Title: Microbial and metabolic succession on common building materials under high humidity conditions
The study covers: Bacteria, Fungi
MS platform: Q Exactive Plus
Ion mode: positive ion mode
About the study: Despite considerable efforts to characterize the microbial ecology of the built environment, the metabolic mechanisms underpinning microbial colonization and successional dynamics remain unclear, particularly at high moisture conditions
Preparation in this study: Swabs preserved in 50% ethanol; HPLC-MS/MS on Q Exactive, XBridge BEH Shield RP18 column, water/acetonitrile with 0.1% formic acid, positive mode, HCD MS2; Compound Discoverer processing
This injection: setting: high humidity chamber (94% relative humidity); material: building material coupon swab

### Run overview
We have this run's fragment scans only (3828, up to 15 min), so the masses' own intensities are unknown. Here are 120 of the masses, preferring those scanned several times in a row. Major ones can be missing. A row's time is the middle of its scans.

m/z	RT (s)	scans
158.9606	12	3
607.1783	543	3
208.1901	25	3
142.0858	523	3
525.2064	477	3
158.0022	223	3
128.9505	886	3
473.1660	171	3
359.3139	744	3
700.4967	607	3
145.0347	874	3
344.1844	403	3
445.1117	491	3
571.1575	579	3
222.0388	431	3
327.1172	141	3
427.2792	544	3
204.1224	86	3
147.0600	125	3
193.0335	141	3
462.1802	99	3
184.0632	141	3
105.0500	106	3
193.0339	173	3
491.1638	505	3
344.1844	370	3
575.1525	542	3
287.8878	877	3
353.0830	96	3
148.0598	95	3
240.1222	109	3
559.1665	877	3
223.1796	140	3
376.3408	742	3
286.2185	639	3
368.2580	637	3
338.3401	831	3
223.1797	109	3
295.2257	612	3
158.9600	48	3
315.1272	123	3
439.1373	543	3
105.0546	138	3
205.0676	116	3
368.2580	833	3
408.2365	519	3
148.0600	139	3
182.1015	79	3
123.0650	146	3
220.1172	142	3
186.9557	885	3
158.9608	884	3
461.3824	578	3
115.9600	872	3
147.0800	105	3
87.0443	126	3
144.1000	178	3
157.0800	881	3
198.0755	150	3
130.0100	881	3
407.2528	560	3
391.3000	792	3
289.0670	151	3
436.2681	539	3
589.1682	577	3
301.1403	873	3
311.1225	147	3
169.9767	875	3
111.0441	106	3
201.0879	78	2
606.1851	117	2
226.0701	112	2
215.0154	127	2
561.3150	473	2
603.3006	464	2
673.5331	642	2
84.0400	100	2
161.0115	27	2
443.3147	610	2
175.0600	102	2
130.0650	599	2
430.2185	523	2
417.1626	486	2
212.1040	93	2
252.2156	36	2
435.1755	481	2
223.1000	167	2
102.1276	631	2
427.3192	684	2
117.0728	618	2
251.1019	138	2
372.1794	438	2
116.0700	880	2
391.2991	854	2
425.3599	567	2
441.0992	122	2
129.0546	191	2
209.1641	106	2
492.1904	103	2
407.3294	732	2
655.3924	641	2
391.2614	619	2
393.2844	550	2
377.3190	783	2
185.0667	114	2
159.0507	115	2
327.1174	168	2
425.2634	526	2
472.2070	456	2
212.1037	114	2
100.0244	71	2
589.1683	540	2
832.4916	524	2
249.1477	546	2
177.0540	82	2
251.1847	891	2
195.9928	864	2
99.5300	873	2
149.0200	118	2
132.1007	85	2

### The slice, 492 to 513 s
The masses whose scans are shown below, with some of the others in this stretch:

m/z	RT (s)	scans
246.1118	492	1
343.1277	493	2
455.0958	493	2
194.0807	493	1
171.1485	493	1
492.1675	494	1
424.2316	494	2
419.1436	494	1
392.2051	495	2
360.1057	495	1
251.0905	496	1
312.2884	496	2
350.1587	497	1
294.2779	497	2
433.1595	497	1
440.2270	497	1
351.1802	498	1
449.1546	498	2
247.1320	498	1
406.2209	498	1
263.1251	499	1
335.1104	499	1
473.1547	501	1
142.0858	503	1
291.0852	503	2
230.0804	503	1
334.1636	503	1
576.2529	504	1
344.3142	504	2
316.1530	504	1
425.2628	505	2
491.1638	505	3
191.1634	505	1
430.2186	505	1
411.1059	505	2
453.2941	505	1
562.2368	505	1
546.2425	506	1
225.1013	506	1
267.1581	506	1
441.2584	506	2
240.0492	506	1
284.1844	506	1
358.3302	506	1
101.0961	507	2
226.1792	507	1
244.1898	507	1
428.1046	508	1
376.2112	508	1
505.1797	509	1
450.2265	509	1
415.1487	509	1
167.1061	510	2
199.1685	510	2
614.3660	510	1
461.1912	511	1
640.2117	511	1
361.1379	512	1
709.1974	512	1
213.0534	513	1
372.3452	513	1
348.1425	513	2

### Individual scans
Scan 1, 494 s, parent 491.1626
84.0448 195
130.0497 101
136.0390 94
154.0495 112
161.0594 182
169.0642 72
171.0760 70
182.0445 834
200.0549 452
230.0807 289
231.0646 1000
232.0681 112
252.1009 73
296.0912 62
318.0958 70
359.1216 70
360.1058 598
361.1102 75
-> Fragments with one fitting formula: 171.0760 C7H11N2O3+, 130.0497 C5H8NO3+, 84.0448 C4H6NO+.

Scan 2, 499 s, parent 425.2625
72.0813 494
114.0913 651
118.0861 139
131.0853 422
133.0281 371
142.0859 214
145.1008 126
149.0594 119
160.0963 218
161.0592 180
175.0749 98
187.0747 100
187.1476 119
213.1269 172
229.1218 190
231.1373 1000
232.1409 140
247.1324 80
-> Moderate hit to Berkedrimane B, C1CC(OC(=O)C(NC(C)=O)C(C)C)C2(C)C(CC=C3C(=O)OCC32O)C1(C)C; C22H33NO6 as [M+NH4]+. The formula is firmer than the structure.
Peaks: 72.0813 C4H10N+; 114.0913 C6H12NO+; 118.0861 C5H12NO2+; 131.0853 C10H11+; 133.0281 C8H5O2+; 142.0859 C7H12NO2+; 145.1008 C11H13+; 149.0594 C9H9O2+; 160.0963 C7H14NO3+; 161.0592 C10H9O2+; 175.0749 C11H11O2+; 187.1476 C14H19+; 213.1269 C15H17O+; 231.1373 C15H19O2+

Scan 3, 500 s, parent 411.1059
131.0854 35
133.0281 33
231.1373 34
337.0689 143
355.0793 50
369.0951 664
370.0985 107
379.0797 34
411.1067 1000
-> Ion C22H19O8+, likely [M+H]+ of C22H18O8; structure open.
Peaks: 131.0854 C10H11+; 133.0281 C8H5O2+; 337.0689 C19H13O6+ (loss of C3H6O2); 355.0793 C19H15O7+ (loss of C3H4O); 369.0951 C20H17O7+ (loss of C2H2O); 379.0797 C21H15O7+ (loss of CH4O); 411.1067 C22H19O8+ precursor
Chance of each structure for C22H18O8 [M+H]+: Orlandin, COc1cc(=O)oc2c(-c3c(O)cc(C)c4c(OC)cc(=O)oc34)c(O)cc(C)c12 17%; COc1cc(C)c2c(O)cc(=O)oc2c1-c1c(OC)cc(C)c2c(O)cc(=O)oc12 9%; COc1cc(C)c2c(OC)cc(=O)oc2c1-c1c(O)cc(C)c2c(O)cc(=O)oc12 (in silico) 4%; other 70%

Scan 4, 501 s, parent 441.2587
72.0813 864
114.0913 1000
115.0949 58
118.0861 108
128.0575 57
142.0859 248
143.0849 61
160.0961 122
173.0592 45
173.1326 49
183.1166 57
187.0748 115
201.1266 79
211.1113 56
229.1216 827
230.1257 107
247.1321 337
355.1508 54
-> Best ion formula, uncertain: C22H37N2O7+. This ion alone may not settle the call.
Peaks: 72.0813 C4H10N+; 114.0913 C6H12NO+; 118.0861 C5H12NO2+; 142.0859 C7H12NO2+; 143.0849 C11H11+; 160.0961 C7H14NO3+; 173.0592 C11H9O2+; 173.1326 C13H17+; 183.1166 C14H15+; 187.0748 C12H11O2+; 201.1266 C14H17O+; 211.1113 C15H15O+; 229.1216 C15H17O2+; 247.1321 C15H19O3+; 355.1508 C16H23N2O7+ (loss of C6H14)

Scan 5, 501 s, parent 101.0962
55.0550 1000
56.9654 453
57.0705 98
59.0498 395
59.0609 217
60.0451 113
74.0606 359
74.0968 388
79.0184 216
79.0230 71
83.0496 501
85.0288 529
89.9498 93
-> Best ion formula, uncertain: C6H13O+. This scan alone may not settle the call.

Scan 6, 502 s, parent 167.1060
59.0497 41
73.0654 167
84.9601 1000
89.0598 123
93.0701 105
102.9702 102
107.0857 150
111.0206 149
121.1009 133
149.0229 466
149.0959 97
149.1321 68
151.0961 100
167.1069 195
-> Ion C10H15O2+, likely [M+H]+ of C10H14O2; structure open. Much of the strong signal is not assigned to this ion.

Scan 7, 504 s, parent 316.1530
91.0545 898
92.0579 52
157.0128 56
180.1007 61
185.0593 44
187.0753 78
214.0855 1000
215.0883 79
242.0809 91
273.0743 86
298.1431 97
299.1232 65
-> Ion C18H22NO4+, likely [M+H]+ of C18H21NO4; structure open.
Peaks: 91.0545 C7H7+; 185.0593 C12H9O2+; 187.0753 C12H11O2+; 214.0855 C13H12NO2+; 242.0809 C14H12NO3+ (loss of C4H10O); 298.1431 C18H20NO3+ (loss of H2O)

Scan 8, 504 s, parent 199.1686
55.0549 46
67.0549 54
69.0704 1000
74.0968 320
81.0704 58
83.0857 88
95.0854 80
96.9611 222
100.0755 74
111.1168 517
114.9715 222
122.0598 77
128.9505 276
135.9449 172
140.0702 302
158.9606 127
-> Ion C12H23O2+, likely [M+H]+ of C12H22O2; structure open.

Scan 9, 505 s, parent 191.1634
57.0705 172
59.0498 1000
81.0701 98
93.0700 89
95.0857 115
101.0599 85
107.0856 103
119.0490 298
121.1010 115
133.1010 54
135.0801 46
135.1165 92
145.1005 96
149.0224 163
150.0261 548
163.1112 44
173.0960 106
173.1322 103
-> Best ion formula, uncertain: C10H23O3+.
Peaks: 57.0705 C4H9+; 59.0498 C3H7O+; 81.0701 C6H9+; 93.0700 C7H9+; 95.0857 C7H11+; 101.0599 C5H9O2+; 107.0856 C8H11+; 121.1010 C9H13+
Chance of each structure for C10H22O3 [M+H]+: 1-(1-butoxypropan-2-yloxy)propan-2-ol, CCCCOCC(C)OCC(C)O 26%; other 74%

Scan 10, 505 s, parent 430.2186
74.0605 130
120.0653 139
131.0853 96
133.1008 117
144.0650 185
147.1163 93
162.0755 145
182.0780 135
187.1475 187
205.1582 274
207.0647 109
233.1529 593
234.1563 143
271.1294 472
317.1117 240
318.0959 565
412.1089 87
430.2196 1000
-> Comes out with scan 2, and together they fit one molecule, C22H33NO6, as [M+NH4]+ there and [M+Na]+ here. [M+Na]+ of C22H33NO6; probably Berkedrimane B, CC(=O)NC(C(=O)OC1CCC(C)(C)C2CC=C3C(=O)OCC3(O)C12C)C(C)C or a near isomer. Class: Naphthofurans. This scan alone may not settle the call.
Peaks: 74.0605 C3H8NO+; 120.0653 C4H10NO3+; 131.0853 C10H11+; 133.1008 C10H13+; 144.0650 C6H10NO3+; 147.1163 C11H15+; 162.0755 C6H12NO4+; 182.0780 C7H13NNaO3+; 187.1475 C14H19+; 205.1582 C14H21O+; 207.0647 C11H11O4+; 233.1529 C15H21O2+; 271.1294 C15H20NaO3+; 318.0959 C14H17NNaO6+; 430.2196 C22H33NNaO6+ precursor

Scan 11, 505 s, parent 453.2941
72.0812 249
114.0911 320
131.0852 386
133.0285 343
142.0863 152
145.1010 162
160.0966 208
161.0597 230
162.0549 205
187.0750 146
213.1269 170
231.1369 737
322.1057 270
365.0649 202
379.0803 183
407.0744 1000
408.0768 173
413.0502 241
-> Fragments with one fitting formula: 145.1010 C11H13+, 142.0863 C7H12NO2+, 131.0852 C10H11+, 72.0812 C4H10N+.

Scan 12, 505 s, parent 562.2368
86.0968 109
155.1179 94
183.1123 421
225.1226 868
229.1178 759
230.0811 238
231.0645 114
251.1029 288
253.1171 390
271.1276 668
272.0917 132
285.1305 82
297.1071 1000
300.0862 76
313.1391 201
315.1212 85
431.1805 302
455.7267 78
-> Fragments with one fitting formula: 155.1179 C8H15N2O+, 86.0968 C5H12N+.

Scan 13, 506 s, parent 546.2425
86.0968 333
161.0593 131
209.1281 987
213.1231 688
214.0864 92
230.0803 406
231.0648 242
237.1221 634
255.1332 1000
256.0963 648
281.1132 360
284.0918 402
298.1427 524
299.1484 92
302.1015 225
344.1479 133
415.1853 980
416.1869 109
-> Ranked ion formulas (unconfirmed): C27H36N3O9+, score 0.09. Fragments with one fitting formula: 86.0968 C5H12N+.

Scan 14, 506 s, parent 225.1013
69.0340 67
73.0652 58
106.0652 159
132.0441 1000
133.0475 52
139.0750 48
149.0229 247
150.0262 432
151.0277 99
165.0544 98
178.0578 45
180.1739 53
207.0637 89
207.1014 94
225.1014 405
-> Ion formula C14H13N2O+; adduct and structure open.
Peaks: 69.0340 C4H5O+; 106.0652 C7H8N+; 132.0441 C8H6NO+ (loss of C6H7N); 225.1014 C14H13N2O+ precursor

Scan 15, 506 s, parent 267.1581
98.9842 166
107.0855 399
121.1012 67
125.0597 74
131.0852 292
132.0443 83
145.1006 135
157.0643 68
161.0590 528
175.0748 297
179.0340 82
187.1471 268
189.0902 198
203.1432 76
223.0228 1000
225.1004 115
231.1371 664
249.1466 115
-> Ion C15H23O4+, likely [M+H]+ of C15H22O4; structure open. Much of the strong signal is not assigned to this ion.

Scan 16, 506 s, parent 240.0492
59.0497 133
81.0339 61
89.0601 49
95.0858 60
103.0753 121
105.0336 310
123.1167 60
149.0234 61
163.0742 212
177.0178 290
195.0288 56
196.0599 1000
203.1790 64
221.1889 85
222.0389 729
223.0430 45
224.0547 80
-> Ion formula C10H10NO6+; adduct and structure open.
Peaks: 81.0339 C5H5O+; 105.0336 C7H5O+; 149.0234 C8H5O3+ (loss of C2H5NO3); 177.0178 C9H5O4+ (loss of CH5NO2); 195.0288 C9H7O5+ (loss of CH3NO); 196.0599 C9H10NO4+ (loss of CO2); 222.0389 C10H8NO5+ (loss of H2O)

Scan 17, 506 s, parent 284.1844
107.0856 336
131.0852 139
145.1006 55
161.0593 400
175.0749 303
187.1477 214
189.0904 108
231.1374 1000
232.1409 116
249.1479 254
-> Appears at about the same time as scan 15, and the two masses fit one molecule, C15H22O4, as [M+H]+ there and [M+NH4]+ here. That would make the ion C15H26NO4+.
Peaks: 107.0856 C8H11+; 131.0852 C10H11+; 145.1006 C11H13+; 187.1477 C14H19+; 189.0904 C12H13O2+; 231.1374 C15H19O2+ (loss of 2 H2O + NH3); 249.1479 C15H21O3+ (loss of H2O + NH3)

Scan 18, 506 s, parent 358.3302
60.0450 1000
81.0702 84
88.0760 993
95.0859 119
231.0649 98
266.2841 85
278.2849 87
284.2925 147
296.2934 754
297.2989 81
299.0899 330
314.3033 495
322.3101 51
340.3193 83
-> Ion formula C21H44NO3+; adduct and structure open.
Peaks: 60.0450 C2H6NO+; 81.0702 C6H9+; 88.0760 C4H10NO+; 95.0859 C7H11+; 266.2841 C18H36N+ (loss of C3H8O3); 278.2849 C19H36N+; 296.2934 C19H38NO+ (loss of C2H6O2); 322.3101 C21H40NO+ (loss of 2 H2O); 340.3193 C21H42NO2+ (loss of H2O)

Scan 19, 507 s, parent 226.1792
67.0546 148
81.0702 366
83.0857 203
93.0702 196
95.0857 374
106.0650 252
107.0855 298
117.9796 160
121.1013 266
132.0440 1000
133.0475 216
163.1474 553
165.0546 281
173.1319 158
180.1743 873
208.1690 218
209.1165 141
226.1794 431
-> Ion formula C13H24NO2+; adduct and structure open.
Peaks: 67.0546 C5H7+; 81.0702 C6H9+; 83.0857 C6H11+; 93.0702 C7H9+; 95.0857 C7H11+; 106.0650 C7H8N+; 107.0855 C8H11+; 121.1013 C9H13+; 163.1474 C12H19+ (loss of CH5NO2); 173.1319 C13H17+ (loss of 2 H2O + NH3); 180.1743 C12H22N+ (loss of CH2O2); 208.1690 C13H22NO+ (loss of H2O); 226.1794 C13H24NO2+ precursor

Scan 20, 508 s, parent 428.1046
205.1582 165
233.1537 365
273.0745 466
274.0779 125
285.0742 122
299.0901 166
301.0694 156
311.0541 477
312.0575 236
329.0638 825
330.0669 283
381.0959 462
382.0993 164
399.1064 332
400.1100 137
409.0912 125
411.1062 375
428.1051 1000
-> No annotation.

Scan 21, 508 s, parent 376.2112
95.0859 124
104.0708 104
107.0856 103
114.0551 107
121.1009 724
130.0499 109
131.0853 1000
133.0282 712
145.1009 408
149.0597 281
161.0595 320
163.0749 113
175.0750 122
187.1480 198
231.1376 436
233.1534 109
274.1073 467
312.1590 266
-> Ion formula C21H30NO5+; adduct and structure open.
Peaks: 95.0859 C7H11+; 107.0856 C8H11+; 121.1009 C9H13+; 131.0853 C10H11+; 133.0282 C8H5O2+; 145.1009 C11H13+; 149.0597 C9H9O2+; 161.0595 C10H9O2+; 163.0749 C10H11O2+; 175.0750 C11H11O2+; 187.1480 C14H19+; 231.1376 C15H19O2+; 233.1534 C15H21O2+; 274.1073 C15H16NO4+; 312.1590 C19H22NO3+

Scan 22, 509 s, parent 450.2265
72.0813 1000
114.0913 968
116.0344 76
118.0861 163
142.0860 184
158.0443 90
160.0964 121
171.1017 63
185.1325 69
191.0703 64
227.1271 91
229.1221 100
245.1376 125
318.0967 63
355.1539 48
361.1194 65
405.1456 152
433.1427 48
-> Ranked ion formulas (unconfirmed): C27H32NO5+, score 0.69. If right, neutral C27H31NO5, [M+H]+. Under C27H32NO5+: fragments: 355.1539 C21H23O5+, 245.1376 C12H21O5+, 229.1221 C15H17O2+, 227.1271 C12H19O4+, 191.0703 C11H11O3+, 185.1325 C14H17+, 171.1017 C9H15O3+, 160.0964 C7H14NO3+, 158.0443 C6H8NO4+, 142.0860 C7H12NO2+, 118.0861 C5H12NO2+, 116.0344 C4H6NO3+, 114.0913 C6H12NO+, 72.0813 C4H10N+.

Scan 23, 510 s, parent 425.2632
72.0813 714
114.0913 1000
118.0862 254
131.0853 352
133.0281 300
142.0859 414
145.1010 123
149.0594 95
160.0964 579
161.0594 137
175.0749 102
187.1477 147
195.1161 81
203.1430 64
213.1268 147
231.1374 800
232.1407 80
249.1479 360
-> Elutes with scan 10, and together they fit one molecule, C22H33NO6, as [M+Na]+ there and [M+NH4]+ here. Level 3: C22H33NO6 | [M+NH4]+ | Berkedrimane B or isomer | CC(=O)NC(C(=O)OC1CCC(C)(C)C2CC=C3C(=O)OCC3(O)C12C)C(C)C.
Peaks: 72.0813 C4H10N+; 114.0913 C6H12NO+; 118.0862 C5H12NO2+; 131.0853 C10H11+; 133.0281 C8H5O2+; 142.0859 C7H12NO2+; 145.1010 C11H13+; 149.0594 C9H9O2+; 160.0964 C7H14NO3+; 161.0594 C10H9O2+; 175.0749 C11H11O2+; 187.1477 C14H19+; 195.1161 C15H15+; 203.1430 C14H19O+; 213.1268 C15H17O+; 231.1374 C15H19O2+; 249.1479 C15H21O3+

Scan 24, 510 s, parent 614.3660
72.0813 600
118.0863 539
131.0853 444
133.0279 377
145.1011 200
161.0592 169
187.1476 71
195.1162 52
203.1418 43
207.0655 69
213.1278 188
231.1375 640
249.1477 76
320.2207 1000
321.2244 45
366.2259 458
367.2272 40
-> Ranked ion formulas (unconfirmed): C35H52NO8+, score 0.62. Under C35H52NO8+: fragment formulas: 366.2259 C20H32NO5+, 320.2207 C19H30NO3+, 249.1477 C15H21O3+, 231.1375 C15H19O2+, 213.1278 C15H17O+, 207.0655 C11H11O4+, 195.1162 C15H15+, 187.1476 C14H19+, 161.0592 C10H9O2+, 145.1011 C11H13+, 133.0279 C8H5O2+, 131.0853 C10H11+, 118.0863 C5H12NO2+, 72.0813 C4H10N+.

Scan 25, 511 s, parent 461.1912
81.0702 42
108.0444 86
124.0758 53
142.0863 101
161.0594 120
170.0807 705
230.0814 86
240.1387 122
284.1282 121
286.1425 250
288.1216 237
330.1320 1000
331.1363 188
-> Best ion formula, uncertain: C24H25N6O4+. This ion alone may not settle the call.
Peaks: 81.0702 C6H9+; 108.0444 C6H6NO+; 124.0758 C7H10NO+; 142.0863 C7H12NO2+; 161.0594 C10H9O2+; 170.0807 C8H12NO3+; 230.0814 C13H12NO3+; 240.1387 C16H18NO+; 284.1282 C17H18NO3+; 330.1320 C16H18N4O4+•

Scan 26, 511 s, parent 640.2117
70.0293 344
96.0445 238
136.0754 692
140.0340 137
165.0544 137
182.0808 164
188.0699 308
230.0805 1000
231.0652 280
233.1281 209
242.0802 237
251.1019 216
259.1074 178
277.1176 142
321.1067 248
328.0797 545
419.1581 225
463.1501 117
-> Fragments with one fitting formula: 140.0340 C6H6NO3+, 96.0445 C5H6NO+, 70.0293 C3H4NO+.

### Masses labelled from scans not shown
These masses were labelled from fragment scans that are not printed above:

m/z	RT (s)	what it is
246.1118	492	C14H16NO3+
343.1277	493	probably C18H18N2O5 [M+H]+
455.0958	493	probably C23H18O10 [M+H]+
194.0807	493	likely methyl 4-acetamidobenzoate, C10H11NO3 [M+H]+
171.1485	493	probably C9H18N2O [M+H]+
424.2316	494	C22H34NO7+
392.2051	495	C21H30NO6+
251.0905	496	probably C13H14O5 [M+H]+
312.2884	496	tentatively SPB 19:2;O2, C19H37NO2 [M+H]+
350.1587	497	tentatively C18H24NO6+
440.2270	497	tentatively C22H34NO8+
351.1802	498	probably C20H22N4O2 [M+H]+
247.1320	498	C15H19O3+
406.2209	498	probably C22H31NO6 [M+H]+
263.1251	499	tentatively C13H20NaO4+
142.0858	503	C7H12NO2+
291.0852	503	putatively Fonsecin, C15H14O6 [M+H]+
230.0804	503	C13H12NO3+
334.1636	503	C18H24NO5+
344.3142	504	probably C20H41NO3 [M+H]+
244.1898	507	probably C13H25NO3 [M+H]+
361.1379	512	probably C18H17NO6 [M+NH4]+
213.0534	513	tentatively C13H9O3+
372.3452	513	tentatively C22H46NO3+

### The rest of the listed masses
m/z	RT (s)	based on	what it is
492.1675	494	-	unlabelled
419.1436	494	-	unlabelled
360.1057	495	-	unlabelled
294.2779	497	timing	probably [M+H-H2O]+ of the molecule that gives 312.2884 (tentatively SPB 19:2;O2)
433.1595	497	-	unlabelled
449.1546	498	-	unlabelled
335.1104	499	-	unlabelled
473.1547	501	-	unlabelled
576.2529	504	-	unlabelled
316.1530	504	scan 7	probably C18H21NO4 [M+H]+
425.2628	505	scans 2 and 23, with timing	probably [M+NH4]+ of the molecule that gives 430.2186 (likely Berkedrimane B or an isomer)
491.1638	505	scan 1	unlabelled
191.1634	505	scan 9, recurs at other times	tentatively C10H23O3+ (perhaps background, or a peak's tail)
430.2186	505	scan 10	likely Berkedrimane B or an isomer, C22H33NO6 [M+Na]+
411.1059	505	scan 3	probably C22H18O8 [M+H]+
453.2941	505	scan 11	unlabelled
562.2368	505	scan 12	unlabelled
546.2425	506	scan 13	unlabelled
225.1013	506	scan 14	C14H13N2O+
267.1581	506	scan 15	probably C15H22O4 [M+H]+ (the spectrum may be mixed)
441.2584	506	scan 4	tentatively C22H37N2O7+
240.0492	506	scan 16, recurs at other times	C10H10NO6+ (perhaps background, or a peak's tail)
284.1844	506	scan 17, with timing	probably [M+NH4]+ of the molecule that gives 267.1581 (C15H22O4)
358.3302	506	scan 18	C21H44NO3+
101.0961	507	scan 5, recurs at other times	tentatively C6H13O+ (perhaps background, or a peak's tail)
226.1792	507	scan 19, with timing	probably [M+H-H2O]+ of the molecule that gives 244.1898 (C13H25NO3)
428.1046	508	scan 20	unlabelled
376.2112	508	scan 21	C21H30NO5+
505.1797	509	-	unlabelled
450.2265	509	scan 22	unlabelled
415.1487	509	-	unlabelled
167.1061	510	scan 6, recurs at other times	probably C10H14O2 [M+H]+ (the spectrum may be mixed) (perhaps background, or a peak's tail)
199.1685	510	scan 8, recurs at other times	probably C12H22O2 [M+H]+ (perhaps background, or a peak's tail)
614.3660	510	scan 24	unlabelled
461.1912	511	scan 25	tentatively C24H25N6O4+
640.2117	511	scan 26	unlabelled
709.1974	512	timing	probably [2M+Na]+ of the molecule that gives 361.1379 (C18H17NO6)
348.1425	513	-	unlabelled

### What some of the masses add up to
- At 496 s, 2 masses probably come from one molecule, tentatively SPB 19:2;O2 (C19H37NO2): 312.2884 [M+H]+ and 294.2779 [M+H-H2O]+.
- At 505 s, 2 masses probably come from one molecule, likely Berkedrimane B or an isomer (C22H33NO6): 430.2186 [M+Na]+ and 425.2628 [M+NH4]+.
- At 506 s, 2 masses probably come from one molecule, C15H22O4: 267.1581 [M+H]+ and 284.1844 [M+NH4]+.
- At 507 s, 2 masses probably come from one molecule, C13H25NO3: 244.1898 [M+H]+ and 226.1792 [M+H-H2O]+.
- At 512 s, 2 masses probably come from one molecule, C18H17NO6: 361.1379 [M+NH4]+ and 709.1974 [2M+Na]+.